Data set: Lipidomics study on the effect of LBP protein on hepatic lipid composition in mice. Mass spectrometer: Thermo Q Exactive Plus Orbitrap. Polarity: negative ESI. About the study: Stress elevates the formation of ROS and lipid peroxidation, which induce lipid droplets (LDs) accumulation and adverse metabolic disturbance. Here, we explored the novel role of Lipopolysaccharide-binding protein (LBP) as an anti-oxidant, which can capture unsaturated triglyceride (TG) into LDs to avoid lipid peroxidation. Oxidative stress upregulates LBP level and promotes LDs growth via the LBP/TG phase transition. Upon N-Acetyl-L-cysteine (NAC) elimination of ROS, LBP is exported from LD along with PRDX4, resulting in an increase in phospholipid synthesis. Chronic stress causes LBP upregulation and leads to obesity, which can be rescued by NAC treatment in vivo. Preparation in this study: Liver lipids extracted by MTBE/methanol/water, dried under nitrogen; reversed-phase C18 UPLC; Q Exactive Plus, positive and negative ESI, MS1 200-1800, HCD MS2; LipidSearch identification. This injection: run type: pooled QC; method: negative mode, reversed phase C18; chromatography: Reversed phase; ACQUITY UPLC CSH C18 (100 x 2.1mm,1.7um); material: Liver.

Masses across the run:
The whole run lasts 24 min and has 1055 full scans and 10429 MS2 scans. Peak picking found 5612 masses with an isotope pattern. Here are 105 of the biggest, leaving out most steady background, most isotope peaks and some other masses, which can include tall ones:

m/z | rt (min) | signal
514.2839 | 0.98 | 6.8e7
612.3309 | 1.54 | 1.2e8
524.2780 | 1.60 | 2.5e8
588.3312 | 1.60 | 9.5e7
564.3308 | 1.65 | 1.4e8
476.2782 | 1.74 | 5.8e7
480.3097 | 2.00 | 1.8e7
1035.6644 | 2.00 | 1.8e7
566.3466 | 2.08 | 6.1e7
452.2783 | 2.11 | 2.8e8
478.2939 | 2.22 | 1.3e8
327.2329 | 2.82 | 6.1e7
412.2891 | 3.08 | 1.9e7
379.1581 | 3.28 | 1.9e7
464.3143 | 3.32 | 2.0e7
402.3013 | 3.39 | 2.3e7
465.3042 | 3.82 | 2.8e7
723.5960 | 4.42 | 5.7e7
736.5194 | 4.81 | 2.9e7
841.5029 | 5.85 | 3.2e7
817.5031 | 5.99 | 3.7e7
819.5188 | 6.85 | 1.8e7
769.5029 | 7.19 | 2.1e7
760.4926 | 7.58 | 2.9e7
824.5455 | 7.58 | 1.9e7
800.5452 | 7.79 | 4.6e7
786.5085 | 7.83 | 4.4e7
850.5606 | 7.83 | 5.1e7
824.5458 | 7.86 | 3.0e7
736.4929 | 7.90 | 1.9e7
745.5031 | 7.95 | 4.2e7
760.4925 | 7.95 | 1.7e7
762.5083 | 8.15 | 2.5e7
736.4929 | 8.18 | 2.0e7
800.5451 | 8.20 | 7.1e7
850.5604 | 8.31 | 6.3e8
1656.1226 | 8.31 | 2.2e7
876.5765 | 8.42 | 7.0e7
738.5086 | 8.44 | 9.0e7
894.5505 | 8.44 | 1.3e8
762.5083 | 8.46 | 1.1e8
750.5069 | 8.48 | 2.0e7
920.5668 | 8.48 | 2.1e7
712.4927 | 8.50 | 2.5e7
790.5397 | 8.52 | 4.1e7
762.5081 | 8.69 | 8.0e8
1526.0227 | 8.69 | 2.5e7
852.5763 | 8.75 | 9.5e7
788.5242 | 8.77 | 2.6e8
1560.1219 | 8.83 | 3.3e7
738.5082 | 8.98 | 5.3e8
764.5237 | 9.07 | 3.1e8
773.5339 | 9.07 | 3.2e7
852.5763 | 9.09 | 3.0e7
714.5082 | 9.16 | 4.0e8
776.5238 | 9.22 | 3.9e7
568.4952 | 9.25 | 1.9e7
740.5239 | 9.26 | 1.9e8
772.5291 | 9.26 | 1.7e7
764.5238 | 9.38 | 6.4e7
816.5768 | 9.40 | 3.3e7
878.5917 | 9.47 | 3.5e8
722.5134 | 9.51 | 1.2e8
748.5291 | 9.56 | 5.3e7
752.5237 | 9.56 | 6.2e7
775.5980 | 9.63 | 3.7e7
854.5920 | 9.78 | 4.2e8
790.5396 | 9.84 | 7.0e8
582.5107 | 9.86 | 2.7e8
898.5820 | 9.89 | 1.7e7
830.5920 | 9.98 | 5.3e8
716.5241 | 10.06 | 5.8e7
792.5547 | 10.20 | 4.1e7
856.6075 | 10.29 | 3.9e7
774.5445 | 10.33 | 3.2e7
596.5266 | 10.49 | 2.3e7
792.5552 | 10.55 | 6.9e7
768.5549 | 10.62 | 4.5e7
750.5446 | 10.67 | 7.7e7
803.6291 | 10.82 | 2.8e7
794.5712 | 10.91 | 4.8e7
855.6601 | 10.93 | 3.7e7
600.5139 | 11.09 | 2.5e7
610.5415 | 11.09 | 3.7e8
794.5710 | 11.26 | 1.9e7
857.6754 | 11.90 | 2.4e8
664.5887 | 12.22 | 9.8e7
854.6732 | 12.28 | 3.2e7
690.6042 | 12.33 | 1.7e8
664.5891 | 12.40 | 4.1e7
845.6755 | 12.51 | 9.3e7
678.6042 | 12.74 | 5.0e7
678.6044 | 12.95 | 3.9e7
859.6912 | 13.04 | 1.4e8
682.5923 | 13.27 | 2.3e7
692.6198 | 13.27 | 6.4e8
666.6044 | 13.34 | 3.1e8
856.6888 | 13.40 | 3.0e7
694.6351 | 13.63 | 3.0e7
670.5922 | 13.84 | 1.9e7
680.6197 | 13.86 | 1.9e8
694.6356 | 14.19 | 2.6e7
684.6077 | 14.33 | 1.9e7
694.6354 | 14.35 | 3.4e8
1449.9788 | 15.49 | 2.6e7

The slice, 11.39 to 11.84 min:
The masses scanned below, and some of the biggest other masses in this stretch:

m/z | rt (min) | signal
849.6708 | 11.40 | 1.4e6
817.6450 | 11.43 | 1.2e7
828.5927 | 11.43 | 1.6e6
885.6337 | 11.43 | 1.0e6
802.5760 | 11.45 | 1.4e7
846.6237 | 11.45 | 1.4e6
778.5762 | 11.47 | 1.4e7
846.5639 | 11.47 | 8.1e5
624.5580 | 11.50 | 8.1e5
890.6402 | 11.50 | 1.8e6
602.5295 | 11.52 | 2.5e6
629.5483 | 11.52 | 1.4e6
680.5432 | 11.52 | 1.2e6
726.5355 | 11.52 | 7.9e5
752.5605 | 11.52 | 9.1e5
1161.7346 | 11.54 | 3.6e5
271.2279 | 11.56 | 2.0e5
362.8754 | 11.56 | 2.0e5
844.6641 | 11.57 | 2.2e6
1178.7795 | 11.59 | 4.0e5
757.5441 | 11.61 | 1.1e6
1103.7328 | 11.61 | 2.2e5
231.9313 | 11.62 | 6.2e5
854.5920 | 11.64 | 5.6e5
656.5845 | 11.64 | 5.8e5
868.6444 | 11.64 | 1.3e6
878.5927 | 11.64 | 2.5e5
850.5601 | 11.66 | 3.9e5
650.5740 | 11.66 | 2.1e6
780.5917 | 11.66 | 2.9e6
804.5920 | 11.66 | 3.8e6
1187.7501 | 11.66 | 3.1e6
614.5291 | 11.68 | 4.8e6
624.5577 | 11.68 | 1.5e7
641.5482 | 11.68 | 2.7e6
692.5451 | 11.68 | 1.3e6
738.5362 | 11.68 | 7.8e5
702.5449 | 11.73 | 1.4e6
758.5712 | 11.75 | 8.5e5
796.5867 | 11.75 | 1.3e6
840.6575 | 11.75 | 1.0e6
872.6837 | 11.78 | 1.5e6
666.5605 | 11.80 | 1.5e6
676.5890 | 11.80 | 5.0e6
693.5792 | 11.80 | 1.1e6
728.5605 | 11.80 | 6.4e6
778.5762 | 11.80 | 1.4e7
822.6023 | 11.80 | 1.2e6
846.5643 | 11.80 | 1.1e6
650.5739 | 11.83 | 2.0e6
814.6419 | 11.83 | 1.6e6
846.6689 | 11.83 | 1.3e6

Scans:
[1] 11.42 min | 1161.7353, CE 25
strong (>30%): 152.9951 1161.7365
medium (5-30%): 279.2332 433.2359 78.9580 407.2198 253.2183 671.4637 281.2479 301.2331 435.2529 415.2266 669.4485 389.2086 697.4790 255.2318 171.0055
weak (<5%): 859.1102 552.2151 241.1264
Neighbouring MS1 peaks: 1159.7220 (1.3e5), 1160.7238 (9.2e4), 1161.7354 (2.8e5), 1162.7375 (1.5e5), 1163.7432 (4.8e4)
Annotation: Best ion formula, uncertain: C61H111O16P2-. Class: Glycerophospholipids.
Assigned peaks:
- 152.9951: C3H6O5P-
- 171.0055: C3H8O6P-
- 255.2318: C16H31O2-
- 279.2332: C18H31O2-
- 281.2479: C18H33O2-
- 389.2086: C19H34O6P-
- 407.2198: C19H36O7P-
- 415.2266: C28H31O3-
- 433.2359: C21H38O7P-
- 435.2529: C28H35O4-
- 669.4485: C37H66O8P-
- 671.4637: C37H68O8P-
- 697.4790: C39H70O8P-
- 1161.7365: precursor

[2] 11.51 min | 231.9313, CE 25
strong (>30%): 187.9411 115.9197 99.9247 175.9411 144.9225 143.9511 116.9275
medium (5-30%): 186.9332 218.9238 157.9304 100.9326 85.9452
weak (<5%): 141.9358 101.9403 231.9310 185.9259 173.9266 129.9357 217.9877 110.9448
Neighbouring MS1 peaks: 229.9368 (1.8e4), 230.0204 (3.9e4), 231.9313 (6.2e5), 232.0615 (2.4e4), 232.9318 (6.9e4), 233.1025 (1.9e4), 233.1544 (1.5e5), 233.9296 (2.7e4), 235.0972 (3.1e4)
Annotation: Reads as inorganic or metal-containing ion.

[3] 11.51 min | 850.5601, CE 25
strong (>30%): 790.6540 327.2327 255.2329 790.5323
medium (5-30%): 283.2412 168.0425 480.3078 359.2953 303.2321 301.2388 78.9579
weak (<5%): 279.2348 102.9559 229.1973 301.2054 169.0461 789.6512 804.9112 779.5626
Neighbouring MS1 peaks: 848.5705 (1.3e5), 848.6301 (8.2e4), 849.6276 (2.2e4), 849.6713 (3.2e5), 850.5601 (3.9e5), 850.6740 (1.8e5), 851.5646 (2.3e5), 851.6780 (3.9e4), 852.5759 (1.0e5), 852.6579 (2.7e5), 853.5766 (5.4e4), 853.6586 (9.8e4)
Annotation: The ion is C47H81NO10P-. Class: Glycerophospholipids.
Assigned peaks:
- 168.0425: C4H11NO4P-
- 255.2329: C16H31O2-
- 301.2388: C17H33O4-
- 303.2321: C20H31O2-
- 327.2327: C22H31O2-
- 359.2953: C24H39O2-
- 480.3078: C23H47NO7P-

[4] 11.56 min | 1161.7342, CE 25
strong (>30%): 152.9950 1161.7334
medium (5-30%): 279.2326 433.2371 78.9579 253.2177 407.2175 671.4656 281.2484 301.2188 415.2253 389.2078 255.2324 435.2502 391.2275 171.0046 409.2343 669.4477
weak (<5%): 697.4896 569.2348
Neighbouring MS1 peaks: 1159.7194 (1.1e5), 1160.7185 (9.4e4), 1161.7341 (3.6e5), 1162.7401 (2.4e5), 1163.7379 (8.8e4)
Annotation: Best ion formula, uncertain: C61H111O16P2-. Class: Glycerophospholipids.
Assigned peaks:
- 152.9950: C3H6O5P-
- 253.2177: C16H29O2-
- 255.2324: C16H31O2-
- 279.2326: C18H31O2-
- 281.2484: C18H33O2-
- 391.2275: C26H31O3-
- 415.2253: C21H36O6P-
- 433.2371: C28H33O4-
- 435.2502: C21H40O7P-
- 669.4477: C37H66O8P-
- 671.4656: C37H68O8P-
- 697.4896: C39H69O10-
- 1161.7334: precursor

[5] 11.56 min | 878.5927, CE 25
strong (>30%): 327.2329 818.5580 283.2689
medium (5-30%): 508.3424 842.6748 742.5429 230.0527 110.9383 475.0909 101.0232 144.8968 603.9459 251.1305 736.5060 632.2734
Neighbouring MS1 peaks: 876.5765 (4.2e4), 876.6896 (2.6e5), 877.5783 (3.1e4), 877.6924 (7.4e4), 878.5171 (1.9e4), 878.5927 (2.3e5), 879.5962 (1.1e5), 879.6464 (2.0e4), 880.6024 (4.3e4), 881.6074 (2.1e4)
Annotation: Likely formula C48H84NO8P ([M+HCOO]-, ion C49H85NO10P-). Much of the strong signal is not assigned to this ion.

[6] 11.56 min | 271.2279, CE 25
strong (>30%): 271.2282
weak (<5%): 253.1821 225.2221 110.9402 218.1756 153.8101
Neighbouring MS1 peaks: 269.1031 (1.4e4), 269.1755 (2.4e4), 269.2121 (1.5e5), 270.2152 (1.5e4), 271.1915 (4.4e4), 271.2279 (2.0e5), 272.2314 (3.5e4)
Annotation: The ion is C16H31O3-.

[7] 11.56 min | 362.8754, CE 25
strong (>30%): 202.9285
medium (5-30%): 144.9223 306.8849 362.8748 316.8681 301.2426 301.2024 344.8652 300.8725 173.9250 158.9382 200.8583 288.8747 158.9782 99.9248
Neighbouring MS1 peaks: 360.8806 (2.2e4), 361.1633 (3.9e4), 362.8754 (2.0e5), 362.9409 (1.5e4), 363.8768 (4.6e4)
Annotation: Reads as inorganic or metal-containing ion.

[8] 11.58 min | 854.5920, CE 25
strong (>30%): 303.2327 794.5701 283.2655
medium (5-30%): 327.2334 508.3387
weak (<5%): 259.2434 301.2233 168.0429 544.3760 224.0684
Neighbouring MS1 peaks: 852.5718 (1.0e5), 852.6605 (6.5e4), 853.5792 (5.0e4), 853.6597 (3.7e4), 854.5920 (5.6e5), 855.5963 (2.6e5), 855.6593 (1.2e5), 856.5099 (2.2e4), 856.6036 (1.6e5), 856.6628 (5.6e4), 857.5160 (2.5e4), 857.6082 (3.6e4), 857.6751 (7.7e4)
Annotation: The fragments point to phosphatidylcholine: PC 18:0_20:4, C46H84NO8P, [M+HCOO]-.
Assigned peaks:
- 259.2434: C19H31-
- 303.2327: C20H31O2-
- 327.2334: C22H31O2-
- 794.5701: C45H81NO8P- (loss of C2H4O2)

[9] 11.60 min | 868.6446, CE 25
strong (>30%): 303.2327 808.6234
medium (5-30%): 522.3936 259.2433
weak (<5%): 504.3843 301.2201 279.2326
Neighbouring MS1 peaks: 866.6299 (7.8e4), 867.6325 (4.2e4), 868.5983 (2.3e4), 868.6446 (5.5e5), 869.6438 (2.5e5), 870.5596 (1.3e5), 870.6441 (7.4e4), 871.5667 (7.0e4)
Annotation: Probably PC O-40:4, C48H90NO7P, as [M+HCOO]-.
Assigned peaks:
- 259.2433: C19H31-
- 303.2327: C20H31O2-
- 522.3936: C27H57NO6P-
- 808.6234: C47H87NO7P- (loss of C2H4O2)

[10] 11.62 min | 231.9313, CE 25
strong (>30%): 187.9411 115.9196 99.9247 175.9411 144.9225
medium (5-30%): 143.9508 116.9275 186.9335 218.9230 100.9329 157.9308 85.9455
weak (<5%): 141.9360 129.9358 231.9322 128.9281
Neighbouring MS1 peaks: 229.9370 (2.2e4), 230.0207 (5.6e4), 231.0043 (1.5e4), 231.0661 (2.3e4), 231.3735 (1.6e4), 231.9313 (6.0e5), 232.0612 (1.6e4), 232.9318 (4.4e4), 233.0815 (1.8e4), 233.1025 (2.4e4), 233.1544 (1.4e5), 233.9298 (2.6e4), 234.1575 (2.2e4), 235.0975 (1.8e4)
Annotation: Reads as inorganic or metal-containing ion.

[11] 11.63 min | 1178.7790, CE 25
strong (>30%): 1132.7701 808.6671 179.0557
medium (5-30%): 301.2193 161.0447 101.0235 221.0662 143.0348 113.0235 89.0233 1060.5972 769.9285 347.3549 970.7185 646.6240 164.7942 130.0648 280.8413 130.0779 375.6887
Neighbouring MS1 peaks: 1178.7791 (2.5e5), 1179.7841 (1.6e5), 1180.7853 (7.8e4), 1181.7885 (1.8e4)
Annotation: Best ion formula, uncertain: C61H112NO20-.
Assigned peaks:
- 101.0235: C4H5O3-
- 113.0235: C5H5O3-
- 143.0348: C6H7O4-
- 161.0447: C6H9O5-
- 179.0557: C6H11O6-
- 221.0662: C8H13O7-
- 808.6671: C48H90NO8-
- 970.7185: C54H100NO13-
- 1132.7701: C60H110NO18- (loss of CH2O2)
Candidates for C60H111NO18 [M+HCOO]-, with the chance of each:
- CCCCCCCCC=CCCCCCCCCCCCCCC(=O)NC(COC1OC(CO)C(OC2OC(CO)C(OC3OC(CO)C(O)C(O)C3O)C(O)C2O)C(O)C1O)C(O)C=CCCCCCCCCCCCCC, p=0.13
- iGb3Cer d18:1/24:1, CCCCCCCCC=CCCCCCCCCCCCCCC(=O)NC(COC1OC(CO)C(OC2OC(CO)C(O)C(OC3OC(CO)C(O)C(O)C3O)C2O)C(O)C1O)C(O)C=CCCCCCCCCCCCCC, p=0.07
- other, p=0.80

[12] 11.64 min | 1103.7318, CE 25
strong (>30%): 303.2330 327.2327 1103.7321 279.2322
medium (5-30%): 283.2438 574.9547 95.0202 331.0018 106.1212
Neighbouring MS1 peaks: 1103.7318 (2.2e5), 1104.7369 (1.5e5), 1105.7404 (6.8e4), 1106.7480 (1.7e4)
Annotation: Likely formula C66H105O11P ([M-H]-, ion C66H104O11P-). Class: Glycerophospholipids.
Assigned peaks:
- 279.2322: C18H31O2-
- 283.2438: C21H31-
- 303.2330: C20H31O2-
- 327.2327: C22H31O2-
- 331.0018: C15H8O7P-
- 1103.7321: precursor
Candidates for C66H105O11P [M-H]-, with the chance of each:
- CCC=CCC=CCC=CCC=CCC=CCC=CCCC(=O)OC(COC(=O)CCCCCCC=CCC=CCC=CCC=CCC)COP(=O)(O)OCC(CO)OC(=O)CCCCCCCC=CCC=CCCCCC, p=0.19
- CCC=CCC=CCC=CCC=CCC=CCC=CCCC(=O)OC(COC(=O)CCCCCCCC=CCC=CCCCCC)COP(=O)(O)OCC(CO)OC(=O)CCCCCCC=CCC=CCC=CCC=CCC, p=0.17
- CCC=CCC=CCC=CCC=CCC=CCC=CCCC(=O)OCC(COP(=O)(O)OCC(CO)OC(=O)CCCCCCCC=CCC=CCCCCC)OC(=O)CCCCCCC=CCC=CCC=CCC=CCC, p=0.15
- other, p=0.49

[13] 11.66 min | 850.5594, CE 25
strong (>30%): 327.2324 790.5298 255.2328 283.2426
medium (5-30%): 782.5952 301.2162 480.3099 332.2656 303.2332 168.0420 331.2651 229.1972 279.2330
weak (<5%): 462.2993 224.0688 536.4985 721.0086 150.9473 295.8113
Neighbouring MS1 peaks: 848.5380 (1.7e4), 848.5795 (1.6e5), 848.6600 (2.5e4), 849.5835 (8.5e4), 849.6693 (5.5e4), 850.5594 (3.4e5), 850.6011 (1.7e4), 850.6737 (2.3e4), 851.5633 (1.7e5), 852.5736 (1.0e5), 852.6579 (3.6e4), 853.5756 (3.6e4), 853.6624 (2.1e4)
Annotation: Lipid PC 38:6 (C46H80NO8P, [M+HCOO]-); chains and positions are not fixed.
Assigned peaks:
- 168.0420: C4H11NO4P-
- 255.2328: C16H31O2-
- 279.2330: C18H31O2-
- 283.2426: C21H31-
- 301.2162: C20H29O2-
- 303.2332: C20H31O2-
- 327.2324: C22H31O2-
- 462.2993: C23H45NO6P-
- 480.3099: C23H47NO7P-

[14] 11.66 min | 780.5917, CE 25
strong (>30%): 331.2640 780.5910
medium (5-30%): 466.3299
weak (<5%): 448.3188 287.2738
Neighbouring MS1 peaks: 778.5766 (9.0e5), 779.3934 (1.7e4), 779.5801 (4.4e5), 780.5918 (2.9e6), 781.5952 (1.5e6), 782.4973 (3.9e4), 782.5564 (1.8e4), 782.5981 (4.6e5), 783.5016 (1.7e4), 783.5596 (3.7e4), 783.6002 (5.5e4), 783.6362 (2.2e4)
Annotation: Probably PE O-40:4, C45H84NO7P, as [M-H]-.
Assigned peaks:
- 331.2640: C22H35O2-
- 448.3188: C23H47NO5P-
- 466.3299: C23H49NO6P-
- 780.5910: precursor

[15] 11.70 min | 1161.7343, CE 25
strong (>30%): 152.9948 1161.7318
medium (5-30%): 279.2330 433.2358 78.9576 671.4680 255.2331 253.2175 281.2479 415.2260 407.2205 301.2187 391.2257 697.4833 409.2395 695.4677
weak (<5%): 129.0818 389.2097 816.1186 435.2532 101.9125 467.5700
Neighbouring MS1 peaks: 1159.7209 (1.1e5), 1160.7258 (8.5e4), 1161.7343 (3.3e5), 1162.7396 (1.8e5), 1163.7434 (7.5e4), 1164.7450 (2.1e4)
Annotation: Best ion formula, uncertain: C61H111O16P2-. Class: Glycerophospholipids.
Assigned peaks:
- 152.9948: C3H6O5P-
- 253.2175: C16H29O2-
- 255.2331: C16H31O2-
- 279.2330: C18H31O2-
- 281.2479: C18H33O2-
- 389.2097: C19H34O6P-
- 391.2257: C19H36O6P-
- 407.2205: C19H36O7P-
- 415.2260: C21H36O6P-
- 433.2358: C21H38O7P-
- 1161.7318: precursor

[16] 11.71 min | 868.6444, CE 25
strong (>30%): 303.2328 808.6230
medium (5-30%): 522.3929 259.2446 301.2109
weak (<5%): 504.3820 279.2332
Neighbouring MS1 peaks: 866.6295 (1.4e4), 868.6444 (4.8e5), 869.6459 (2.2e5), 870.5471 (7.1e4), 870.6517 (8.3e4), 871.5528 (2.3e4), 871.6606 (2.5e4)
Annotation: Probably PC O-40:4, C48H90NO7P, as [M+HCOO]-.
Assigned peaks:
- 303.2328: C20H31O2-
- 522.3929: C27H57NO6P-
- 808.6230: C47H87NO7P- (loss of C2H4O2)

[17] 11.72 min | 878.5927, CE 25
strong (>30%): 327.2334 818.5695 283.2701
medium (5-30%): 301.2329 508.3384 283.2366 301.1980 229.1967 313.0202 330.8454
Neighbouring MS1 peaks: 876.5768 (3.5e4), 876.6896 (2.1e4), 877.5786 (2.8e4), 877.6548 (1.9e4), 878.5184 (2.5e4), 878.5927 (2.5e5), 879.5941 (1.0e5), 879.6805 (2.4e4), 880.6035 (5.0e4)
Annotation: Likely formula C48H84NO8P ([M+HCOO]-, ion C49H85NO10P-). Class: Glycerophospholipids.
Assigned peaks:
- 229.1967: C17H25-
- 327.2334: C22H31O2-
- 818.5695: C47H81NO8P- (loss of C2H4O2)

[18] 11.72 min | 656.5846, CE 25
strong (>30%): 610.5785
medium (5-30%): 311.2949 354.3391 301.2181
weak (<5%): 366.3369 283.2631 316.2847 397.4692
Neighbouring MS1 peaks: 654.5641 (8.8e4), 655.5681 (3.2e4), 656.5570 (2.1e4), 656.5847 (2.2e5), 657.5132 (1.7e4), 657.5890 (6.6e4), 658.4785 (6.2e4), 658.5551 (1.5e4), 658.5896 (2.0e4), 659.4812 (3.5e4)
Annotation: The ion is C39H78NO6-. Class: Sphingolipids.
Assigned peaks:
- 311.2949: C20H39O2-
- 610.5785: C38H76NO4- (loss of CH2O2)

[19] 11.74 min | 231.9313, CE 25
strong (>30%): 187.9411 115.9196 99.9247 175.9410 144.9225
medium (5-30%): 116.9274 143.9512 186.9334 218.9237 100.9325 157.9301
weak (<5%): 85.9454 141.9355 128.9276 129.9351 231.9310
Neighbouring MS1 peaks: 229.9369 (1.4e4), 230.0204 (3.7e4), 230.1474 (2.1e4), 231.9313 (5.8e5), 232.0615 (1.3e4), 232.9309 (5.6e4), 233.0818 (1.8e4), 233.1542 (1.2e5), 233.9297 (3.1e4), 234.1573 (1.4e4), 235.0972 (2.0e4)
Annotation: Reads as inorganic or metal-containing ion.

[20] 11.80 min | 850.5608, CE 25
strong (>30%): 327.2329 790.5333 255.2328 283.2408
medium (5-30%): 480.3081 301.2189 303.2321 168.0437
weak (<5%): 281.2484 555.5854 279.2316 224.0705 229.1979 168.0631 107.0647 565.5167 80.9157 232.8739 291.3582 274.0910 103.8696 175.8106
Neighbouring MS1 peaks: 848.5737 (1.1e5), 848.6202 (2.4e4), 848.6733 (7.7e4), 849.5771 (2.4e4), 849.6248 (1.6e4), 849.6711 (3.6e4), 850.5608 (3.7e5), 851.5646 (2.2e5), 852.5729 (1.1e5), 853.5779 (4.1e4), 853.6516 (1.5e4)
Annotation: Lipid PC 38:6 (C46H80NO8P, [M+HCOO]-); chains and positions are not fixed.
Assigned peaks:
- 168.0437: C4H11NO4P-
- 255.2328: C16H31O2-
- 281.2484: C18H33O2-
- 303.2321: C20H31O2-
- 327.2329: C22H31O2-
- 480.3081: C23H47NO7P-

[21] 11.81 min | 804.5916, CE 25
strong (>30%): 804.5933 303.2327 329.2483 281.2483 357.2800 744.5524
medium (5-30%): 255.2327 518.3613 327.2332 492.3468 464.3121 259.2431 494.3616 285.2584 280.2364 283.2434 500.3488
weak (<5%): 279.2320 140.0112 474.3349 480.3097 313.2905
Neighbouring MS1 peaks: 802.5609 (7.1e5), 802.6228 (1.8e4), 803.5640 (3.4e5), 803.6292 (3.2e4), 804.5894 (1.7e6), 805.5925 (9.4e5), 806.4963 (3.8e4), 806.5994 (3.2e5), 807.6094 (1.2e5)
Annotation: Likely formula C47H84NO7P ([M-H]-, ion C47H83NO7P-). Class: Glycerophospholipids.
Assigned peaks:
- 140.0112: C2H7NO4P-
- 255.2327: C16H31O2-
- 259.2431: C19H31-
- 279.2320: C18H31O2-
- 281.2483: C18H33O2-
- 283.2434: C21H31-
- 285.2584: C21H33-
- 303.2327: C20H31O2-
- 327.2332: C22H31O2-
- 329.2483: C22H33O2-
- 357.2800: C24H37O2-
- 474.3349: C25H49NO5P-
- 492.3468: C25H51NO6P-
- 494.3616: C25H53NO6P-
- 518.3613: C27H53NO6P-
- 804.5933: precursor

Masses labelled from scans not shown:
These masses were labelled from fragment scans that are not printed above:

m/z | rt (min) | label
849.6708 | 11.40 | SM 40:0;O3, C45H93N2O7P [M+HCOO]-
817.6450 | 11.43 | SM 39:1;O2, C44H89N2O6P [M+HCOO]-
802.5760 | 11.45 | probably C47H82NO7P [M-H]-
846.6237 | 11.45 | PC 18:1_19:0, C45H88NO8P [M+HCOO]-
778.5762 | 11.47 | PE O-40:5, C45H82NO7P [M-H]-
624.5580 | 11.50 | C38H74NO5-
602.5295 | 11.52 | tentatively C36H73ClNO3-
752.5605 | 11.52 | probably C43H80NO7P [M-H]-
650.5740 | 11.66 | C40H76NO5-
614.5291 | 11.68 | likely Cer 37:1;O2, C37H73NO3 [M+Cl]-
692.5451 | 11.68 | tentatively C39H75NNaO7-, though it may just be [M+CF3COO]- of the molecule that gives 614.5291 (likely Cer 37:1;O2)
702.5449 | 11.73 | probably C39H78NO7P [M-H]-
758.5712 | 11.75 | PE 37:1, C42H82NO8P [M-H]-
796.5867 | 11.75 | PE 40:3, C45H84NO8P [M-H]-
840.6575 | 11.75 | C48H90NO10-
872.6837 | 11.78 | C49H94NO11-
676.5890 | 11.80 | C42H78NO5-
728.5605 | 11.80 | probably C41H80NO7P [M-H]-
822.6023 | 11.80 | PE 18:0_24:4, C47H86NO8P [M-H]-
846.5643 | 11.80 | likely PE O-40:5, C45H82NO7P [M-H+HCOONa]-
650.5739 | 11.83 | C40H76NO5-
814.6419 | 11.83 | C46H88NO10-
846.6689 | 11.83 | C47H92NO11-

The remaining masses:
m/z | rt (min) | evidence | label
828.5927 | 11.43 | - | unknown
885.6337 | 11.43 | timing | probably [M+HCOO+HCOONa]- of the molecule that gives 817.6450 (SM 39:1;O2)
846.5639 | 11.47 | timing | probably [M-H+HCOONa]- of the molecule that gives 778.5762 (PE O-40:5)
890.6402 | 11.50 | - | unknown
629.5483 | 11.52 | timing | probably [M+NO3]- of the molecule that gives 602.5295 (tentatively C36H73NO3)
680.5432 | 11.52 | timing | probably [M+CF3COO]- of the molecule that gives 602.5295 (tentatively C36H73NO3)
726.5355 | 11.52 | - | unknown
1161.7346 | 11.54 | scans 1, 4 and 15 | tentatively C61H111O16P2-
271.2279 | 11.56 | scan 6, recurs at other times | probably C16H31O3- (perhaps background, or a peak's tail)
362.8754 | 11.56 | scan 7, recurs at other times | probably an inorganic or metal-containing ion (perhaps background, or a peak's tail)
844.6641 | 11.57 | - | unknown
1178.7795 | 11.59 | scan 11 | tentatively C61H112NO20-
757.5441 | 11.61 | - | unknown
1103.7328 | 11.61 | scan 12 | probably C66H105O11P [M-H]-
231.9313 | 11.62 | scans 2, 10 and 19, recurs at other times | probably an inorganic or metal-containing ion (perhaps background, or a peak's tail)
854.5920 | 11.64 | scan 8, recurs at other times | PC 18:0_20:4, C46H84NO8P [M+HCOO]- (perhaps background, or a peak's tail)
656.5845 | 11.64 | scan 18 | C39H78NO6-
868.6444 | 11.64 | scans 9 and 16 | likely PC O-40:4, C48H90NO7P [M+HCOO]-
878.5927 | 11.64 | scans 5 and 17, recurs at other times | probably C48H84NO8P [M+HCOO]- (the spectrum may be mixed) (perhaps background, or a peak's tail)
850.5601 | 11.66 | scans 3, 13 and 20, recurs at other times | PC 38:6, C46H80NO8P [M+HCOO]- (perhaps background, or a peak's tail)
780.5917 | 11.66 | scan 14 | likely PE O-40:4, C45H84NO7P [M-H]-
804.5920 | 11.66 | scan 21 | probably C47H84NO7P [M-H]-
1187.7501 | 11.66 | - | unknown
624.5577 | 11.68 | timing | probably [M+HCOO]- of the molecule that gives 614.5291 (likely Cer 37:1;O2)
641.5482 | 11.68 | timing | probably [M+NO3]- of the molecule that gives 614.5291 (likely Cer 37:1;O2)
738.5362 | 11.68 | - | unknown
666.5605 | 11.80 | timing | probably [M+Cl]- of the molecule that gives 676.5890 (C41H77NO3)
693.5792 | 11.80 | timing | probably [M+NO3]- of the molecule that gives 676.5890 (C41H77NO3)
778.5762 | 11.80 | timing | probably [M-H]- of the molecule that gives 846.5643 (likely PE O-40:5)

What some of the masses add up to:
- At 11.43 min, 2 masses probably come from one molecule, SM 39:1;O2 (C44H89N2O6P): 817.6450 [M+HCOO]- and 885.6337 [M+HCOO+HCOONa]-.
- At 11.47 min, 2 masses probably come from one molecule, PE O-40:5 (C45H82NO7P): 778.5762 [M-H]- and 846.5639 [M-H+HCOONa]-.
- At 11.52 min, 3 masses probably come from one molecule, C36H73NO3: 602.5295 [M+Cl]-, 629.5483 [M+NO3]- and 680.5432 [M+CF3COO]-.
- At 11.68 min, 3 masses probably come from one molecule, likely Cer 37:1;O2 (C37H73NO3): 614.5291 [M+Cl]-, 624.5577 [M+HCOO]- and 641.5482 [M+NO3]-.
- At 11.80 min, 2 masses probably come from one molecule, likely PE O-40:5 (C45H82NO7P): 846.5643 [M-H+HCOONa]- and 778.5762 [M-H]-.
- At 11.80 min, 3 masses probably come from one molecule, C41H77NO3: 676.5890 [M+HCOO]-, 666.5605 [M+Cl]- and 693.5792 [M+NO3]-.